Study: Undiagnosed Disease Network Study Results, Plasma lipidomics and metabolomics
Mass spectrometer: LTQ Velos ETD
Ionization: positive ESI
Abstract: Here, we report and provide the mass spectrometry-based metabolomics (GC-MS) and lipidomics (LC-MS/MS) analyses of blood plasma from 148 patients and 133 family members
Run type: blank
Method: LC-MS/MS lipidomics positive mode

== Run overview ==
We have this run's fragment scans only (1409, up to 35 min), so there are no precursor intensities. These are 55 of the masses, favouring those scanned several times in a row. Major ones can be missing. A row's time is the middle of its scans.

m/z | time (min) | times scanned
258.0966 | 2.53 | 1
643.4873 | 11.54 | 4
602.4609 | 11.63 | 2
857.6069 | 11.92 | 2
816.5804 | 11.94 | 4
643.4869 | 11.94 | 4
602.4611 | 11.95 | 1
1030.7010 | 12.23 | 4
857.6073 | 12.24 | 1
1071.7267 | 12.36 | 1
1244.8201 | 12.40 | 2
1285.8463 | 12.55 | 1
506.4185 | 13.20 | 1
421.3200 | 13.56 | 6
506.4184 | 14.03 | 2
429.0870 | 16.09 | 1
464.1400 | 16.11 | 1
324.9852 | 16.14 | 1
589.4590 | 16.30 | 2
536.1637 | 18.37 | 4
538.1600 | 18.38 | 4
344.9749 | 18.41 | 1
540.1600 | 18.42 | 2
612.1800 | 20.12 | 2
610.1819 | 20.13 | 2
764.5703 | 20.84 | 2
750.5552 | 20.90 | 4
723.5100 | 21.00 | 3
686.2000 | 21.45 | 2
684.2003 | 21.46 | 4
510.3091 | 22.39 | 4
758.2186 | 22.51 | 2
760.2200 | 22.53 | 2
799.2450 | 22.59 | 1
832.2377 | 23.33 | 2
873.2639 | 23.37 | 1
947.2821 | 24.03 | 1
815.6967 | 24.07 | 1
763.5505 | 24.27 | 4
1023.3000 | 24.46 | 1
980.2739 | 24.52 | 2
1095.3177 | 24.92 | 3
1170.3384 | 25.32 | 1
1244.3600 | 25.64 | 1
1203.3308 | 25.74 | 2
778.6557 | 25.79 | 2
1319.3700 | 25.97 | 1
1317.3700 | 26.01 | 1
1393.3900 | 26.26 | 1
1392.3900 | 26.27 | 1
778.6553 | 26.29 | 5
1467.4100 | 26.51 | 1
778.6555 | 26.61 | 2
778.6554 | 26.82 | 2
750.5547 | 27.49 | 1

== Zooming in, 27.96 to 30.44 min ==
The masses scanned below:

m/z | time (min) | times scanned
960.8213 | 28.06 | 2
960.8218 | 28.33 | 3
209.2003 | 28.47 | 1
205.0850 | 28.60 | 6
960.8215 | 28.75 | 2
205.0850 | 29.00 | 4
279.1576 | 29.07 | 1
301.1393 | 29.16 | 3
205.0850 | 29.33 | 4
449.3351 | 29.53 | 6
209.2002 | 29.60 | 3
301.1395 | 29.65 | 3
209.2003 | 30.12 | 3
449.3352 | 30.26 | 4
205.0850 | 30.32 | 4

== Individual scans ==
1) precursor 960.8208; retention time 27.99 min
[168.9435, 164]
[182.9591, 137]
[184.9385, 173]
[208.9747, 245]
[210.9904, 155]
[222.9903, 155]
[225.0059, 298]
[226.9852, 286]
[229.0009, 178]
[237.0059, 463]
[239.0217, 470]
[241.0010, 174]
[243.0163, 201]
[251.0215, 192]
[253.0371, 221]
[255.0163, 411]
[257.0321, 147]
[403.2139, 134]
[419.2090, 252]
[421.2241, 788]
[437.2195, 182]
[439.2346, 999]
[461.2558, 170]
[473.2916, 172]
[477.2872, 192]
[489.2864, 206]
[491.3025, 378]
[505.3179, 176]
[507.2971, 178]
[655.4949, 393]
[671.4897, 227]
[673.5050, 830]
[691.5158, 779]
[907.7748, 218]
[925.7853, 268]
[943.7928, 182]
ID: Precursor loses NH3 to 943.7928, H2O + NH3 to 925.7853.

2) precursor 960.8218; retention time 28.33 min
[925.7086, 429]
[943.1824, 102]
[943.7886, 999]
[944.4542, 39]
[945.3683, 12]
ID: Best ion formula, uncertain: C57H111NNaO8+. This ion alone may not settle the call. Confidence 0.60.
Fragment ions:
m/z 943.7886 C57H108NaO8+ (loss of NH3)

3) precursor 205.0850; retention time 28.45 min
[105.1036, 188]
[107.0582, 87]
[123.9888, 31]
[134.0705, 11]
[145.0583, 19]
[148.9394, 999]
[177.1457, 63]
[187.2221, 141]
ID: Best ion formula, uncertain: C12H13O3+. A better scan would help confirm this. Some main peaks are unassigned, so the spectrum may be mixed.

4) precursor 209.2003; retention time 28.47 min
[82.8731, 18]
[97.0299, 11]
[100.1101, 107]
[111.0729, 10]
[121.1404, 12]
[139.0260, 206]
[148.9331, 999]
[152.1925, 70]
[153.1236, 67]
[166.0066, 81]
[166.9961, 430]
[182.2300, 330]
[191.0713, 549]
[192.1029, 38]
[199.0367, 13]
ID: Likely siloxane background ion. A better scan would help confirm this. Confidence 0.89.

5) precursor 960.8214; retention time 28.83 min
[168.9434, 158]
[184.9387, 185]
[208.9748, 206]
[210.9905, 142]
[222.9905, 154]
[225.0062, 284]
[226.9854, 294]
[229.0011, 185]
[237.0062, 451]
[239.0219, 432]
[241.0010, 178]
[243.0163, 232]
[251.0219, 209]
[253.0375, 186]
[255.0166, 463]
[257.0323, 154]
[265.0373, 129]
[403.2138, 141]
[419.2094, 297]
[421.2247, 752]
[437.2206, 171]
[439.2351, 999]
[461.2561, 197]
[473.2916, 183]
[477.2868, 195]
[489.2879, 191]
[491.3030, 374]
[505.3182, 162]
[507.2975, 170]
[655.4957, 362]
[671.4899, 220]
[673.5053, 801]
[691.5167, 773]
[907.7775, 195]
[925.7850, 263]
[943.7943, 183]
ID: Precursor loses NH3 to 943.7943, H2O + NH3 to 925.7850.

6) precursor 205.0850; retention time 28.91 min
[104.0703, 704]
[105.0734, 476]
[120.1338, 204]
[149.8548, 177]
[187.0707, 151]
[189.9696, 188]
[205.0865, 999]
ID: Best ion formula, uncertain: C12H13O3+. A better scan would help confirm this.

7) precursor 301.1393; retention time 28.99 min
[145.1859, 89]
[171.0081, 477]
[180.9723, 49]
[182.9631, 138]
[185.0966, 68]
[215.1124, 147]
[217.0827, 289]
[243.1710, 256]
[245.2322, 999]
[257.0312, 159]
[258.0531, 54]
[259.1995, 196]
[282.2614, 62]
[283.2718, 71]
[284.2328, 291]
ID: Best ion formula, uncertain: C16H22NaO4+. A better scan would help confirm this.

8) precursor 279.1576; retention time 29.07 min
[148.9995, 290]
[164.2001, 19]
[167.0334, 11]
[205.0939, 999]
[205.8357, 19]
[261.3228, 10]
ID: Ion formula C16H23O4+; adduct and structure open. A better scan would help confirm this. Some main peaks are unassigned, so the spectrum may be mixed.

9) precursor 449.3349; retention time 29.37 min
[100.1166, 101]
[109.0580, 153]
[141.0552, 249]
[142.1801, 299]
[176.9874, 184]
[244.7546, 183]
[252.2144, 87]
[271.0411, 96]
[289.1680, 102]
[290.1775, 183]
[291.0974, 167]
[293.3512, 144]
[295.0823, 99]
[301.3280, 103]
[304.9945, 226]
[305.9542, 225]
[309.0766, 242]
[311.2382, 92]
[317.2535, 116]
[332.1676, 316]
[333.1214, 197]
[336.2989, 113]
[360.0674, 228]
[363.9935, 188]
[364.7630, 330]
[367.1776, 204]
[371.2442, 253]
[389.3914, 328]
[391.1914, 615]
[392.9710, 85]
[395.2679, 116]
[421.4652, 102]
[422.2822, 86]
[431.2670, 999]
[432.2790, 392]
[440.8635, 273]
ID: Best ion formula, uncertain: C26H45N2O4+. A better scan would help confirm this. Some main peaks are unassigned, so the spectrum may be mixed.

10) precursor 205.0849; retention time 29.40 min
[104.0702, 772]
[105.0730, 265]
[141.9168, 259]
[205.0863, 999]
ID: Best ion formula, uncertain: C12H13O3+. A better scan would help confirm this.

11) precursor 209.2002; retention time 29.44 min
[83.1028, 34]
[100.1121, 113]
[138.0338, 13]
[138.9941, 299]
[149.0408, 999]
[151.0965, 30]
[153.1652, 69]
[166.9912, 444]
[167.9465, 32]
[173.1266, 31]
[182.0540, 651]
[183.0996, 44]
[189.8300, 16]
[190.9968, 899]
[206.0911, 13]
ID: Best ion formula, uncertain: C13H25N2+. A better scan would help confirm this. Some main peaks are unassigned, so the spectrum may be mixed.

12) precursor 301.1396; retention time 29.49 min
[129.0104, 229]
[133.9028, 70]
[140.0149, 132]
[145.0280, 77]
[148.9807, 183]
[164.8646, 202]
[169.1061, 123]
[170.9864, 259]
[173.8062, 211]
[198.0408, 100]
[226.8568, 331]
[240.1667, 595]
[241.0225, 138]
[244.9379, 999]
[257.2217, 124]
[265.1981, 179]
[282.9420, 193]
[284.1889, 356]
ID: Best ion formula, uncertain: C16H22NaO4+. A better scan would help confirm this.

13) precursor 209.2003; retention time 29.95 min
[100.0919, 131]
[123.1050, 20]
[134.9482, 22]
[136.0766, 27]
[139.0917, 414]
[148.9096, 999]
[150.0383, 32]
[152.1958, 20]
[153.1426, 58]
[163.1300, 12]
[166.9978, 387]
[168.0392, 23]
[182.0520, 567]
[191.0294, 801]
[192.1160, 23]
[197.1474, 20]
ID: Best ion formula, uncertain: C13H25N2+. A better scan would help confirm this. Some main peaks are unassigned, so the spectrum may be mixed.

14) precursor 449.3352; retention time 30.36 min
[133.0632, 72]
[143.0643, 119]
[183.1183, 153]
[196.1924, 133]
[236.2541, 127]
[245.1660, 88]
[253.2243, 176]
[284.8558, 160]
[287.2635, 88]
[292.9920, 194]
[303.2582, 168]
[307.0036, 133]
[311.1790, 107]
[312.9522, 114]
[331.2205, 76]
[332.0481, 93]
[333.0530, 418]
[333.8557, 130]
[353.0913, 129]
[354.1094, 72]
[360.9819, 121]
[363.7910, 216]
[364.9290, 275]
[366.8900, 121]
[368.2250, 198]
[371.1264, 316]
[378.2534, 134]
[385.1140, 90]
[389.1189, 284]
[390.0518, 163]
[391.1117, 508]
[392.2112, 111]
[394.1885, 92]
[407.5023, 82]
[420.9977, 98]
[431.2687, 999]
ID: Best ion formula, uncertain: C26H45N2O4+. A better scan would help confirm this. Some main peaks are unassigned, so the spectrum may be mixed.

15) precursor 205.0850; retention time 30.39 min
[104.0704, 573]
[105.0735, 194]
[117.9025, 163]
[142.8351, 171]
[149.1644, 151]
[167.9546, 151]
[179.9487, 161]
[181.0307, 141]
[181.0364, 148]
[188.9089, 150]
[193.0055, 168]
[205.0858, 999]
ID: Best ion formula, uncertain: C12H13O3+. A better scan would help confirm this.

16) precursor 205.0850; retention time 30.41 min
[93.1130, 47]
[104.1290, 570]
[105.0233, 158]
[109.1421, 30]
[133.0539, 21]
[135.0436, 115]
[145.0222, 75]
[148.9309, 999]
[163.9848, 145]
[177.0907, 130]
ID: Best ion formula, uncertain: C12H13O3+. A better scan would help confirm this. Some main peaks are unassigned, so the spectrum may be mixed.

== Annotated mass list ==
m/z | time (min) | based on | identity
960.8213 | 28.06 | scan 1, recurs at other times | unknown (perhaps background, or a peak's tail)
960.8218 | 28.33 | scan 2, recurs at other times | tentatively C57H111NNaO8+ (perhaps background, or a peak's tail)
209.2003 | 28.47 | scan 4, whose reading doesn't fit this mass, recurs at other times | unknown (perhaps background, or a peak's tail)
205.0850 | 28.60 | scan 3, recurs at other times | tentatively C12H13O3+ (the spectrum may be mixed) (perhaps background, or a peak's tail)
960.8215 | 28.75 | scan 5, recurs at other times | unknown (perhaps background, or a peak's tail)
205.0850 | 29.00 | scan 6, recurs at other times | tentatively C12H13O3+ (perhaps background, or a peak's tail)
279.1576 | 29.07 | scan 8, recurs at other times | probably C16H23O4+ (the spectrum may be mixed) (perhaps background, or a peak's tail)
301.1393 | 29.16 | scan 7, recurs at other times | tentatively C16H22NaO4+ (perhaps background, or a peak's tail)
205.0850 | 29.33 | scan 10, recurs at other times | tentatively C12H13O3+ (perhaps background, or a peak's tail)
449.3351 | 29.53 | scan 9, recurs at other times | tentatively C26H45N2O4+ (the spectrum may be mixed) (perhaps background, or a peak's tail)
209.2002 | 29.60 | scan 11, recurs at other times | tentatively C13H25N2+ (the spectrum may be mixed) (perhaps background, or a peak's tail)
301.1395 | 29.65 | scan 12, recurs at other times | tentatively C16H22NaO4+ (perhaps background, or a peak's tail)
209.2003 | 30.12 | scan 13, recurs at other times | tentatively C13H25N2+ (the spectrum may be mixed) (perhaps background, or a peak's tail)
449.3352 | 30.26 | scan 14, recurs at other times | tentatively C26H45N2O4+ (the spectrum may be mixed) (perhaps background, or a peak's tail)
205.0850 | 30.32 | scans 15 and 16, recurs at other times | tentatively C12H13O3+ (perhaps background, or a peak's tail)